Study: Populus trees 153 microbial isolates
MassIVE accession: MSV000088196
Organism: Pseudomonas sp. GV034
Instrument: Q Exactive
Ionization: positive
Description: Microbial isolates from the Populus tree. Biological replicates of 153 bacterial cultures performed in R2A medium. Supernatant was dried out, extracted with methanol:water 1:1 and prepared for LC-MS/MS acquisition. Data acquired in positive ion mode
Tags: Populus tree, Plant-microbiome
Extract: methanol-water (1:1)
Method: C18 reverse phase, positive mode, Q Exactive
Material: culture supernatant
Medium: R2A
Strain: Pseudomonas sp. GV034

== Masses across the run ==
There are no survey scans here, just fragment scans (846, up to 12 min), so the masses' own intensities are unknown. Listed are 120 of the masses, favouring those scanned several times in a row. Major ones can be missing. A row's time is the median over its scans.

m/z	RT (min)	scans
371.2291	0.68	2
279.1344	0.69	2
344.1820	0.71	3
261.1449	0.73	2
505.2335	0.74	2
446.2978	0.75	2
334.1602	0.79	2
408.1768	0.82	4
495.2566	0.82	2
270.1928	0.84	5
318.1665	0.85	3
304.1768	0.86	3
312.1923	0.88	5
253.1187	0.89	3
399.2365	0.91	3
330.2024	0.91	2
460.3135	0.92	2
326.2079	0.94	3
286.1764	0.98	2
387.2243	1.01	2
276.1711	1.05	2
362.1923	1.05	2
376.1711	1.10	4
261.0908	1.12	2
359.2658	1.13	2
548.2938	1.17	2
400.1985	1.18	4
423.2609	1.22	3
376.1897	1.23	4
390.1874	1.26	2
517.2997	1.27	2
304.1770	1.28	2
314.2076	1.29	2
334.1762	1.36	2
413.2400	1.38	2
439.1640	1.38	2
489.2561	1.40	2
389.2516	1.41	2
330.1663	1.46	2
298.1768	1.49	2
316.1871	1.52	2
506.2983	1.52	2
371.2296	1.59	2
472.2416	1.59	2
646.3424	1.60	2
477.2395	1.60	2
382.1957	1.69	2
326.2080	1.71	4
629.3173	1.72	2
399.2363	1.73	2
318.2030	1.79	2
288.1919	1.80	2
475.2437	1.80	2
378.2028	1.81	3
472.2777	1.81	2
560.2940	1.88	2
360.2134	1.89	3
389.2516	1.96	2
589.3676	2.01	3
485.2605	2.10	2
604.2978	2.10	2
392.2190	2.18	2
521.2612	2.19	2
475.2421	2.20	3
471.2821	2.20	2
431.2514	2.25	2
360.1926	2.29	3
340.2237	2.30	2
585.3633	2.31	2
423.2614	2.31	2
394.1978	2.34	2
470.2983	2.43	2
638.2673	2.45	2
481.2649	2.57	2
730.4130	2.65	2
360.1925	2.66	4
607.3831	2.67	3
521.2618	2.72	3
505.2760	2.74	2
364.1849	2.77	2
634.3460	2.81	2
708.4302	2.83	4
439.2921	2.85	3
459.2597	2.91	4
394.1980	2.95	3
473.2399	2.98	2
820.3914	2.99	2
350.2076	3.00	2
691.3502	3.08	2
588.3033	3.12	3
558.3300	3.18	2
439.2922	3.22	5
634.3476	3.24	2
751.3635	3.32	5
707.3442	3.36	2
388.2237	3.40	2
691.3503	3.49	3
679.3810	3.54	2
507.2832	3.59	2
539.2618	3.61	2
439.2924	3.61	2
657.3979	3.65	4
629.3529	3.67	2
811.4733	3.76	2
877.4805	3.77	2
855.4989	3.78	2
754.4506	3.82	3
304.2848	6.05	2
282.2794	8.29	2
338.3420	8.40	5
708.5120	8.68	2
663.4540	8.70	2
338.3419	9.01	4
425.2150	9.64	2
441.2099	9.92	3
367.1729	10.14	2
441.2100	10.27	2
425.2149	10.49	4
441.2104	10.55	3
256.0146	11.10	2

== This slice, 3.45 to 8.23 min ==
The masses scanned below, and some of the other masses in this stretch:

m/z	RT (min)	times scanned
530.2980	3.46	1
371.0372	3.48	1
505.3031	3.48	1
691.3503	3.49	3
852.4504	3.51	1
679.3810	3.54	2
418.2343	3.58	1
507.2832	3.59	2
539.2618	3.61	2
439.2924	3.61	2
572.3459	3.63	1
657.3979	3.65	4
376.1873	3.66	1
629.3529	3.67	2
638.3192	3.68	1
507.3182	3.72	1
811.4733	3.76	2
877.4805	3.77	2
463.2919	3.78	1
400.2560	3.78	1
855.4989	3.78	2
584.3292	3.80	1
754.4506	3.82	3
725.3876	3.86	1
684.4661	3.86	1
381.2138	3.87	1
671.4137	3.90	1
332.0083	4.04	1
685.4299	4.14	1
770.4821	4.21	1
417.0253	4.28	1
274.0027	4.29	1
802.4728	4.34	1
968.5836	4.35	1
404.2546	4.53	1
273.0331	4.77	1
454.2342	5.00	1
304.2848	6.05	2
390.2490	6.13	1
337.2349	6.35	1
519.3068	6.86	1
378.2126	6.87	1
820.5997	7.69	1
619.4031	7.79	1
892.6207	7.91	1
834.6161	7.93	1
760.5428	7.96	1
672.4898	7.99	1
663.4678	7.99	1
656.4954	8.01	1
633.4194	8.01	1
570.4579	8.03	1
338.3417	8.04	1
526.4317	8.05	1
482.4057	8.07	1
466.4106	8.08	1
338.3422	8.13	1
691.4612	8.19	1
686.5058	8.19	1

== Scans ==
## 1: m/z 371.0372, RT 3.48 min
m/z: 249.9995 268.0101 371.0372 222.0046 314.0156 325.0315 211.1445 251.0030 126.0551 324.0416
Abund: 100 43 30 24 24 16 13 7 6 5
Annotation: Best ion formula, uncertain: C14H15N2O6S2+.
Fragment ions: 126.0551: C6H8NO2+; 249.9995: C11H8NO2S2+; 268.0101: C11H10NO3S2+; 314.0156: C12H12NO5S2+ (C2H3NO lost); 325.0315: C13H13N2O4S2+ (CH2O2 lost); 371.0372: C14H15N2O6S2+ precursor

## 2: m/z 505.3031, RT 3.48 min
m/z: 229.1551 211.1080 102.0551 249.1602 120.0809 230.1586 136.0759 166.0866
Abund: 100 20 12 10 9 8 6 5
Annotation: Tentatively CCC(C)C(NC(=O)C1CCCN1C(=O)C(NC(=O)C(N)Cc1ccc(O)cc1)C(C)CC)C(=O)O or a related isomer (C26H40N4O6, [M+H]+).
Fragment ions: 102.0551: C4H8NO2+; 136.0759: C8H10NO+; 166.0866: C9H12NO2+; 211.1080: C10H15N2O3+; 229.1551: C11H21N2O3+; 249.1602: C14H21N2O2+

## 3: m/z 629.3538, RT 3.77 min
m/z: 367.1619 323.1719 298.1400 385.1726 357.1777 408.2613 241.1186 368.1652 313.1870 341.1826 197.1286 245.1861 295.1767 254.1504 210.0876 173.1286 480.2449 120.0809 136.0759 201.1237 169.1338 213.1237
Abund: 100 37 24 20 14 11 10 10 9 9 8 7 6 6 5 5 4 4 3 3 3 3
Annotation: Best ion formula, uncertain: C28H49N6O10+.
Fragment ions: 173.1286: C8H17N2O2+; 197.1286: C10H17N2O2+; 210.0876: C9H12N3O3+; 241.1186: C11H17N2O4+; 245.1861: C12H25N2O3+; 254.1504: C12H20N3O3+; 298.1400: C13H20N3O5+; 341.1826: C15H25N4O5+; 357.1777: C15H25N4O6+; 385.1726: C16H25N4O7+; 480.2449: C22H34N5O7+

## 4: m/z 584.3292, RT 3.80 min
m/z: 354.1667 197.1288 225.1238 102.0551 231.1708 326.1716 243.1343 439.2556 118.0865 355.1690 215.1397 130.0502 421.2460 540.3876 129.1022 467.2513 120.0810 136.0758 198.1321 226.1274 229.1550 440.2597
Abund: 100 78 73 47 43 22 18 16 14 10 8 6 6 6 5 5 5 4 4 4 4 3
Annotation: C27H46N5O9+; most likely C27H45N5O9 as [M+H]+. No structure assigned.
Fragment ions: 102.0551: C4H8NO2+; 118.0865: C5H12NO2+; 130.0502: C5H8NO3+; 197.1288: C10H17N2O2+; 215.1397: C10H19N2O3+; 225.1238: C11H17N2O3+; 231.1708: C11H23N2O3+; 243.1343: C11H19N2O4+; 326.1716: C15H24N3O5+; 354.1667: C16H24N3O6+; 421.2460: C21H33N4O5+; 439.2556: C21H35N4O6+; 467.2513: C22H35N4O7+

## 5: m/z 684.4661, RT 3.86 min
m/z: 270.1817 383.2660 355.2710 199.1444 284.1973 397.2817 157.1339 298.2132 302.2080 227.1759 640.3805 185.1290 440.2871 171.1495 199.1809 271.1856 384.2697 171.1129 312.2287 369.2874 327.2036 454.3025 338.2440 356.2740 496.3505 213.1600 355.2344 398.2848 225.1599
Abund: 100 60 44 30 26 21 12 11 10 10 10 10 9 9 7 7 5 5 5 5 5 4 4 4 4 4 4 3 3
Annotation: Best ion formula, uncertain: C33H62N7O8+.
Fragment ions: 157.1339: C8H17N2O+; 171.1129: C8H15N2O2+; 171.1495: C9H19N2O+; 185.1290: C9H17N2O2+; 199.1444: C10H19N2O2+; 199.1809: C11H23N2O+; 227.1759: C12H23N2O2+; 270.1817: C13H24N3O3+; 284.1973: C14H26N3O3+; 298.2132: C15H28N3O3+; 302.2080: C14H28N3O4+; 312.2287: C16H30N3O3+; 327.2036: C15H27N4O4+; 338.2440: C18H32N3O3+; 355.2710: C18H35N4O3+; 369.2874: C19H37N4O3+; 440.2871: C21H38N5O5+; 454.3025: C22H40N5O5+

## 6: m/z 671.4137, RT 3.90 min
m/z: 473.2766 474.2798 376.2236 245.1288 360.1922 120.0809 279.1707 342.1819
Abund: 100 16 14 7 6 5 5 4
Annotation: Tentatively CC(C)CC(NC(=O)C(Cc1ccccc1)NC(=O)C1CCCN1C(=O)C1CCCN1C(=O)C(NC(=O)C(N)C(C)C)C(C)C)C(=O)O or a related isomer (C35H54N6O7, [M+H]+). Likely class: Polypeptides.
Fragment ions: 245.1288: C14H17N2O2+; 279.1707: C15H23N2O3+; 342.1819: C19H24N3O3+; 360.1922: C19H26N3O4+; 376.2236: C20H30N3O4+; 473.2766: C25H37N4O5+

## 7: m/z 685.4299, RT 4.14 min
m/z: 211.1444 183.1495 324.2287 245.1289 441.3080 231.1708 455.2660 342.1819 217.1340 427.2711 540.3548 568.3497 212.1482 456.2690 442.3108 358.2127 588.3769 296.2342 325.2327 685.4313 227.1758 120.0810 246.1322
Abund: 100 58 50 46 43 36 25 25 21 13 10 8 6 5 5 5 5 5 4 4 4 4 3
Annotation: Tentatively CCC(C)C(NC(=O)C(NC(=O)C1CCCN1C(=O)C(Cc1ccccc1)NC(=O)C1CCCN1)C(C)CC)C(=O)NC(C(=O)O)C(C)C or a related isomer (C36H56N6O7, [M+H]+). Likely class: Polypeptides.
Ranked candidates for C36H56N6O7 [M+H]+: CCC(C)C(NC(=O)C(NC(=O)C1CCCN1C(=O)C(Cc1ccccc1)NC(=O)C1CCCN1)C(C)CC)C(=O)NC(C(=O)O)C(C)C 0.16; other 0.84
Fragment ions: 183.1495: C10H19N2O+; 211.1444: C11H19N2O2+; 217.1340: C13H17N2O+; 227.1758: C12H23N2O2+; 231.1708: C11H23N2O3+; 245.1289: C14H17N2O2+; 296.2342: C16H30N3O2+; 324.2287: C17H30N3O3+; 342.1819: C19H24N3O3+; 358.2127: C20H28N3O3+; 441.3080: C22H41N4O5+; 455.2660: C25H35N4O4+; 540.3548: C30H46N5O4+; 568.3497: C31H46N5O5+; 588.3769: C31H50N5O6+ (C5H7NO lost); 685.4313: C36H57N6O7+ precursor

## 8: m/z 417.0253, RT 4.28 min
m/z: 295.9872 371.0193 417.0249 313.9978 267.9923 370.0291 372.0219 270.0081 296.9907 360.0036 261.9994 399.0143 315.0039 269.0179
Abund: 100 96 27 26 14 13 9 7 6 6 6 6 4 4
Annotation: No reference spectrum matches. Tentative formulas, best first: C16H15Cl2N2O7+, score 0.64. The first would be C16H14Cl2N2O7 as [M+H]+. If C16H15Cl2N2O7+: fragments: 399.0143 C16H13Cl2N2O6+, 371.0193 C15H13Cl2N2O5+, 360.0036 C14H12Cl2NO6+, 313.9978 C13H10Cl2NO4+, 295.9872 C13H8Cl2NO3+, 270.0081 C12H10Cl2NO2+, 267.9923 C12H8Cl2NO2+. Neutral losses: CH2O2 to 371.0193.

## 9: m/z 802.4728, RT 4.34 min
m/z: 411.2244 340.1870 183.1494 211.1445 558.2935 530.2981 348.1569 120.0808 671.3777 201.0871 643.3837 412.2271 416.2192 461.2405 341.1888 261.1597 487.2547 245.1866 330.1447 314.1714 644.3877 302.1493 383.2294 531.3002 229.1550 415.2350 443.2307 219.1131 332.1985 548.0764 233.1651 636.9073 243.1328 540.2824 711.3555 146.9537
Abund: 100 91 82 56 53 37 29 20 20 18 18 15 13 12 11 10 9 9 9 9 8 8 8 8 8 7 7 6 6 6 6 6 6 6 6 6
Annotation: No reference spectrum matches. No confident formula.

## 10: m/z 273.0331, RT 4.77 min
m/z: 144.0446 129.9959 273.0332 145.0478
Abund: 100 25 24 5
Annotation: [M+H]+ of C13H8N2O3S, probably Indolokine A5, O=C(O)c1csc(C(=O)c2c[nH]c3ccccc23)n1. Likely class: Indoles and derivatives.
Ranked candidates for C13H8N2O3S [M+H]+: Indolokine A5, O=C(O)c1csc(C(=O)c2c[nH]c3ccccc23)n1 0.74; 1H-indole-3-carbonyl 1,3-thiazole-4-carboxylate, O=C(OC(=O)c1c[nH]c2ccccc12)c1cscn1 0.03; other 0.23
Fragment ions: 129.9959: C4H4NO2S+ from *c1nc(C(=O)O)cs1; 144.0446: C9H6NO+ from *C(=O)c1c[nH]c2ccccc12; 273.0332: C13H9N2O3S+ precursor

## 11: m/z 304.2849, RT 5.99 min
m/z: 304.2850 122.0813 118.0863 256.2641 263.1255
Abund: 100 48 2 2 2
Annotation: Tentatively N,N-bis(2-hydroxyethyl)tridecan-1-amine oxide, CCCCCCCCCCCCC[N+]([O-])(CCO)CCO or a related isomer (C17H37NO3, [M+H]+). Likely class: Organonitrogen compounds.
Fragment ions: 118.0863: C5H12NO2+; 122.0813: C4H12NO3+; 304.2850: C17H38NO3+ precursor

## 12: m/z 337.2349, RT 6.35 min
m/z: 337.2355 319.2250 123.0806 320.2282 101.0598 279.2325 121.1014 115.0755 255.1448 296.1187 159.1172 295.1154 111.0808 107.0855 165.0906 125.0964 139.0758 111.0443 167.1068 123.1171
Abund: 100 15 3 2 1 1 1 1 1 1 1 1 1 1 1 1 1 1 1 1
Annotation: Best ion formula, uncertain: C18H34NaO4+.
Fragment ions: 101.0598: C5H9O2+; 107.0855: C8H11+; 111.0808: C7H11O+; 115.0755: C6H11O2+; 121.1014: C9H13+; 123.0806: C8H11O+; 159.1172: C12H15+; 279.2325: C18H31O2+; 319.2250: C18H32NaO3+ (H2O lost); 337.2355: C18H34NaO4+ precursor

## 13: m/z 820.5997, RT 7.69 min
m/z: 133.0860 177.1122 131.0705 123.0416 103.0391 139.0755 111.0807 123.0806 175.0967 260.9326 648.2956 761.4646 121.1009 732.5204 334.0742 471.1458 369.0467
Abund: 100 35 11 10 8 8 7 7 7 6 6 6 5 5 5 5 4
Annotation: Best ion formula, uncertain: C40H86NO15+.
Ranked candidates for C40H82O15 [M+NH4]+: CCCCCCCCCCCCOCCOCCOCCOCCOCCOCCOCCOCCOCCOCCOCCOCCOCCOCCO 0.14; other 0.86
Fragment ions: 103.0391: C4H7O3+; 111.0807: C7H11O+; 121.1009: C9H13+; 123.0806: C8H11O+; 131.0705: C6H11O3+; 133.0860: C6H13O3+; 139.0755: C8H11O2+; 175.0967: C8H15O4+; 177.1122: C8H17O4+

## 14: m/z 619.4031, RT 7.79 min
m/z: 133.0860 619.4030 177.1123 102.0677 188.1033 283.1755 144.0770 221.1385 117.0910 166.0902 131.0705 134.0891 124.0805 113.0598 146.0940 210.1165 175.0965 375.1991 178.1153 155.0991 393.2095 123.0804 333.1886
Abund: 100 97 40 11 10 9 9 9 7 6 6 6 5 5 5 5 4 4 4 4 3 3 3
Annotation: C30H60NaO11+; most likely C30H60O11 as [M+Na]+. No structure assigned. Likely class: Carboxylic acids and derivatives. Another ion of the same compound would help confirm this.
Fragment ions: 113.0598: C6H9O2+; 117.0910: C6H13O2+; 131.0705: C6H11O3+; 133.0860: C6H13O3+; 175.0965: C8H15O4+; 177.1123: C8H17O4+; 221.1385: C10H21O5+; 283.1755: C12H27O7+; 375.1991: C16H32NaO8+; 619.4030: C30H60NaO11+ precursor

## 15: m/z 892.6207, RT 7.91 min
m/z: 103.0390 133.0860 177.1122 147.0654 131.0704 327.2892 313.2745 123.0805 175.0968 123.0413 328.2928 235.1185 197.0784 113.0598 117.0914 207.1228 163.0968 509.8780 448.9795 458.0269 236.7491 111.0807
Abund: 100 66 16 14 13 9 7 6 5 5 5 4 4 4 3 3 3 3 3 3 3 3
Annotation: Best ion formula, uncertain: C43H90NO17+.
Fragment ions: 103.0390: C4H7O3+; 123.0805: C8H11O+; 131.0704: C6H11O3+; 133.0860: C6H13O3+; 147.0654: C6H11O4+; 175.0968: C8H15O4+; 177.1122: C8H17O4+; 313.2745: C19H37O3+; 327.2892: C20H39O3+

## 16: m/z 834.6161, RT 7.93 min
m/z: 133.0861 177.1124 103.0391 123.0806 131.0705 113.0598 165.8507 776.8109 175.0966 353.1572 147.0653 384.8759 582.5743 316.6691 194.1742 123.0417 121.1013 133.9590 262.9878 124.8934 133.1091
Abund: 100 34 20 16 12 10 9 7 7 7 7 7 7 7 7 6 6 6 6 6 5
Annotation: C41H88NO15+; most likely C41H84O15 as [M+NH4]+. No structure assigned. This scan alone may not settle the call.
Ranked candidates for C41H84O15 [M+NH4]+: CCCCCCCCCCCCCOCCOCCOCCOCCOCCOCCOCCOCCOCCOCCOCCOCCOCCOCCO 0.20; CC(C)CCCCCCCCCCOCCOCCOCCOCCOCCOCCOCCOCCOCCOCCOCCOCCOCCOCCO 0.06; other 0.74
Fragment ions: 103.0391: C4H7O3+; 113.0598: C6H9O2+; 121.1013: C9H13+; 123.0806: C8H11O+; 131.0705: C6H11O3+; 133.0861: C6H13O3+; 147.0653: C6H11O4+; 175.0966: C8H15O4+; 177.1124: C8H17O4+

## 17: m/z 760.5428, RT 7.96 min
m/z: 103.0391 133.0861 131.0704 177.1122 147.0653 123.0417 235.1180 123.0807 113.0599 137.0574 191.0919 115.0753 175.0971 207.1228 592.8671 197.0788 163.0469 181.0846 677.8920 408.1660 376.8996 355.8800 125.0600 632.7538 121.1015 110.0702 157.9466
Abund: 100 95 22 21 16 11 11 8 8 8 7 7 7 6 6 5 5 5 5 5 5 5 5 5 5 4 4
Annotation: C37H78NO14+; most likely C37H74O14 as [M+NH4]+. No structure assigned. Likely class: Carboxylic acids and derivatives.
Ranked candidates for C37H74O14 [M+NH4]+: CCCCCCCCCCCCCOCCOCCOCCOCCOCCOCCOCCOCCOCCOCCOCCOCC(=O)O 0.18; CCCCCCCCCCCCCOC(=O)COCCOCCOCCOCCOCCOCCOCCOCCOCCOCCOCCO (in silico) 0.03; other 0.79
Fragment ions: 103.0391: C4H7O3+; 113.0599: C6H9O2+; 115.0753: C6H11O2+; 121.1015: C9H13+; 123.0807: C8H11O+; 125.0600: C7H9O2+; 131.0704: C6H11O3+; 133.0861: C6H13O3+; 147.0653: C6H11O4+; 175.0971: C8H15O4+; 177.1122: C8H17O4+; 191.0919: C8H15O5+; 207.1228: C9H19O5+; 235.1180: C10H19O6+

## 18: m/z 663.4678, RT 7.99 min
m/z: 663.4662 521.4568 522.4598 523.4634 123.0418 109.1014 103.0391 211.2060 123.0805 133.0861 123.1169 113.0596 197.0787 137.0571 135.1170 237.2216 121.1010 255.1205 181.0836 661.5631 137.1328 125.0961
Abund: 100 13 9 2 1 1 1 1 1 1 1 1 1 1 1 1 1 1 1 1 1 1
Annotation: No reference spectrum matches. No confident formula. By mass alone: 135.1170 C10H15+, 133.0861 C6H13O3+, 123.1169 C9H15+, 123.0805 C8H11O+, 113.0596 C6H9O2+, 109.1014 C8H13+, 103.0391 C4H7O3+.

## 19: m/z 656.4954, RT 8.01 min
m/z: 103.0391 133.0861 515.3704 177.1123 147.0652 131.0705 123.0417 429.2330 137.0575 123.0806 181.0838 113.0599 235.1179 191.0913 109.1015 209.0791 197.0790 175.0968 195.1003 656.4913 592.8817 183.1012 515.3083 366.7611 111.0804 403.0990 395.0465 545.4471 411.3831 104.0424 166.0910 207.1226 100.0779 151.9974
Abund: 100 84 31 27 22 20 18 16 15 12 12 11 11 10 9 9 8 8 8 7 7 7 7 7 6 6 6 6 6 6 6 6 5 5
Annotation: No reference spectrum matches. No confident formula. By mass alone: 133.0861 C6H13O3+, 131.0705 C6H11O3+, 123.0806 C8H11O+, 113.0599 C6H9O2+, 111.0804 C7H11O+, 109.1015 C8H13+, 103.0391 C4H7O3+.

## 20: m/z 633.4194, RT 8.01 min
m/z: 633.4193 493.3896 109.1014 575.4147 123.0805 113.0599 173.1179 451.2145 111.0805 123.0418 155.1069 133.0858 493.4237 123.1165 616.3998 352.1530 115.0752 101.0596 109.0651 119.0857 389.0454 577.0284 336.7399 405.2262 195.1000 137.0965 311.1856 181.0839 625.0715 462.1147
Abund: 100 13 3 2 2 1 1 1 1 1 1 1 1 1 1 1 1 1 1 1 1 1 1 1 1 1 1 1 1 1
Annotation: C31H62NaO11+; most likely C31H62O11 as [M+Na]+. No structure assigned. Likely class: Carboxylic acids and derivatives. Another ion of the same compound would help confirm this.
Fragment ions: 101.0596: C5H9O2+; 109.0651: C7H9O+; 109.1014: C8H13+; 111.0805: C7H11O+; 113.0599: C6H9O2+; 115.0752: C6H11O2+; 119.0857: C9H11+; 123.0418: C5H8NaO2+; 123.0805: C8H11O+; 123.1165: C9H15+; 133.0858: C6H13O3+; 137.0965: C9H13O+; 155.1069: C9H15O2+; 173.1179: C9H17O3+; 181.0839: C8H14NaO3+; 195.1000: C9H16NaO3+; 311.1856: C17H27O5+; 451.2145: C18H36NaO11+; 493.3896: C30H53O5+; 493.4237: C29H58NaO4+; 633.4193: C31H62NaO11+ precursor

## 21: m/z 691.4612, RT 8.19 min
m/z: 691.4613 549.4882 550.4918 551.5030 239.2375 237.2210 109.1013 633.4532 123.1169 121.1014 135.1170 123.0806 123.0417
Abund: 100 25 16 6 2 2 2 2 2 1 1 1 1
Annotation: C34H68NaO12+; most likely C34H68O12 as [M+Na]+. No structure assigned. Likely class: Carboxylic acids and derivatives. Another ion of the same compound would help confirm this.
Fragment ions: 109.1013: C8H13+; 121.1014: C9H13+; 123.1169: C9H15+; 135.1170: C10H15+; 237.2210: C16H29O+; 239.2375: C16H31O+; 691.4613: C34H68NaO12+ precursor

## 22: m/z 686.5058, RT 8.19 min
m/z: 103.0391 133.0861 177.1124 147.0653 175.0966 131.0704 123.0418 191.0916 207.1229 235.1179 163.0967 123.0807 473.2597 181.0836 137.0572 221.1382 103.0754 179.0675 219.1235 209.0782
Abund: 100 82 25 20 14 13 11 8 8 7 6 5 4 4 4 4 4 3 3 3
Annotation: Appears at about the same time as scan 21, and the two masses fit one molecule, C34H68O12, as [M+Na]+ there and [M+NH4]+ here. So this ion is probably C34H72NO12+.
Ranked candidates for C34H68O12 [M+NH4]+: CCCCCCCCCCCCCCOCCOCCOCCOCCOCCOCCOCCOCCOCCOCC(=O)O 0.41; CCCCCCCCCCOCCOCCOCCOCCOCCOCCOCCOCCOCCOCC(=O)OC(C)(C)C 0.12; CCCCCCCCCCCCCCOC(=O)COCCOCCOCCOCCOCCOCCOCCOCCOCCO (in silico) 0.04; other 0.43
Fragment ions: 103.0391: C4H7O3+; 123.0807: C8H11O+; 131.0704: C6H11O3+; 133.0861: C6H13O3+; 147.0653: C6H11O4+; 163.0967: C7H15O4+; 175.0966: C8H15O4+; 177.1124: C8H17O4+; 191.0916: C8H15O5+; 207.1229: C9H19O5+; 235.1179: C10H19O6+; 473.2597: C20H41O12+

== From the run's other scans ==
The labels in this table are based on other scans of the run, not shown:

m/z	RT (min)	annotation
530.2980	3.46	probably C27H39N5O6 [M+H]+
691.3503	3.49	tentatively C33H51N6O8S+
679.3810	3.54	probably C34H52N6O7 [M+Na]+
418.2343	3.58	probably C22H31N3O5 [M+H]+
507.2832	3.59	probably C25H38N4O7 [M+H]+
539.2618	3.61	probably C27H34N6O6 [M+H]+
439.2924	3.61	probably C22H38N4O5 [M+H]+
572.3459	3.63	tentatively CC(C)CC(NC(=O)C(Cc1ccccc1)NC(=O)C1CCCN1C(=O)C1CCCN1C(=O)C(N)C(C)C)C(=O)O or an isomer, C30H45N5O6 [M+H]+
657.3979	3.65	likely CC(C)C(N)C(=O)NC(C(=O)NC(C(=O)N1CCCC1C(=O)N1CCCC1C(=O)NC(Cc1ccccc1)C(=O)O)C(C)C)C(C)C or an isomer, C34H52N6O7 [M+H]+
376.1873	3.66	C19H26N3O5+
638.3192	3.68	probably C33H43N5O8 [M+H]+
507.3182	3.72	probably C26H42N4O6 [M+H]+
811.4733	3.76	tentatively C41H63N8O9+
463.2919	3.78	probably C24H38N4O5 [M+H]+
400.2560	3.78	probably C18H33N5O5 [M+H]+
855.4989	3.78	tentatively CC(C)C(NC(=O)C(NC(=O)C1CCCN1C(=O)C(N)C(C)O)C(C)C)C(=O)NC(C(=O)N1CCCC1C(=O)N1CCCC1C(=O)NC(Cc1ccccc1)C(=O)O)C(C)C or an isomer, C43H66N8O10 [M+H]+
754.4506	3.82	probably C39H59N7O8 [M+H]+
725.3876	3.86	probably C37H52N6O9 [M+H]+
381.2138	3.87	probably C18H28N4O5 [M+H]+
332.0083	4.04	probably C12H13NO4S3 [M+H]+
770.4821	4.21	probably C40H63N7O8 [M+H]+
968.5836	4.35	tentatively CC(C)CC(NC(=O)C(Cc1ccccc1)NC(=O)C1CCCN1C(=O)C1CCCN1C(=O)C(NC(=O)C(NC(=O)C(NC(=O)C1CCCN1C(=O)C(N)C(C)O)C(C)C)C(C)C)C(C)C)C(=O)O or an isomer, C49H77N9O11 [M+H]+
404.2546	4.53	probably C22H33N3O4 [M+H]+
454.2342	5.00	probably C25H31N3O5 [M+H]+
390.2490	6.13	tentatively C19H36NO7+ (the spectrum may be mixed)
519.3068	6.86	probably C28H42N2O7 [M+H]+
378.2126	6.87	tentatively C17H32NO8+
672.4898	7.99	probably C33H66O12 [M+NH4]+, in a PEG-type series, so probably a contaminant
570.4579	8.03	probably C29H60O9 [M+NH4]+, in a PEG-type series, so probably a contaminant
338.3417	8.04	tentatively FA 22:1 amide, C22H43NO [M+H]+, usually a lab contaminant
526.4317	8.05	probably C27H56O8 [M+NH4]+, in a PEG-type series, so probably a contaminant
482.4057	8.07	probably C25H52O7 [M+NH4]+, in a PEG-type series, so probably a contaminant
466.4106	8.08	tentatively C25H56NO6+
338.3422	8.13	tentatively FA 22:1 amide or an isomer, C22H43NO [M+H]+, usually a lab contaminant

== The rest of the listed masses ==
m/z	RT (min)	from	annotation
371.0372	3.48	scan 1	tentatively C14H15N2O6S2+
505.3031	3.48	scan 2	tentatively CCC(C)C(NC(=O)C1CCCN1C(=O)C(NC(=O)C(N)Cc1ccc(O)cc1)C(C)CC)C(=O)O or an isomer, C26H40N4O6 [M+H]+
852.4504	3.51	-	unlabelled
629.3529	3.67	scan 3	tentatively C28H49N6O10+
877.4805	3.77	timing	probably [M+Na]+ of the molecule that gives 855.4989 (C43H66N8O10)
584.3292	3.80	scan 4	probably C27H45N5O9 [M+H]+
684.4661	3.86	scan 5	tentatively C33H62N7O8+
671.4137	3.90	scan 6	tentatively CC(C)CC(NC(=O)C(Cc1ccccc1)NC(=O)C1CCCN1C(=O)C1CCCN1C(=O)C(NC(=O)C(N)C(C)C)C(C)C)C(=O)O or an isomer, C35H54N6O7 [M+H]+
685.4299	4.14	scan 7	tentatively CCC(C)C(NC(=O)C(NC(=O)C1CCCN1C(=O)C(Cc1ccccc1)NC(=O)C1CCCN1)C(C)CC)C(=O)NC(C(=O)O)C(C)C or an isomer, C36H56N6O7 [M+H]+
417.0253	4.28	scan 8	unlabelled
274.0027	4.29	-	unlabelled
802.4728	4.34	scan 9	unlabelled
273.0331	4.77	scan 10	likely Indolokine A5, C13H8N2O3S [M+H]+
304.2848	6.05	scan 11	tentatively N,N-bis(2-hydroxyethyl)tridecan-1-amine oxide or an isomer, C17H37NO3 [M+H]+, usually a lab contaminant
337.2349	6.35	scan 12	tentatively C18H34NaO4+
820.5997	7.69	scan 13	tentatively C40H86NO15+
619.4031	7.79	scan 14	probably C30H60O11 [M+Na]+
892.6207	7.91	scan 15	tentatively C43H90NO17+
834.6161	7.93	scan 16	probably C41H84O15 [M+NH4]+
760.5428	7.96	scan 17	probably C37H74O14 [M+NH4]+, in a PEG-type series, so probably a contaminant
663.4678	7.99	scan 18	unlabelled
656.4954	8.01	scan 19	unlabelled
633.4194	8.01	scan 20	probably C31H62O11 [M+Na]+
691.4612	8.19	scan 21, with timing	probably [M+Na]+ of the molecule that gives 686.5058 (C34H68O12), in a PEG-type series, so probably a contaminant
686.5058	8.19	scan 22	probably C34H68O12 [M+NH4]+, in a PEG-type series, so probably a contaminant

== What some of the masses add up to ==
- At 3.78 min, 2 masses probably come from one molecule, tentatively CC(C)C(NC(=O)C(NC(=O)C1CCCN1C(=O)C(N)C(C)O)C(C)C)C(=O)NC(C(=O)N1CCCC1C(=O)N1CCCC1C(=O)NC(Cc1ccccc1)C(=O)O)C(C)C or an isomer (C43H66N8O10): 855.4989 [M+H]+ and 877.4805 [M+Na]+.
- At 8.19 min, 2 masses probably come from one molecule, C34H68O12, in a PEG-type series, so probably a contaminant: 686.5058 [M+NH4]+ and 691.4612 [M+Na]+.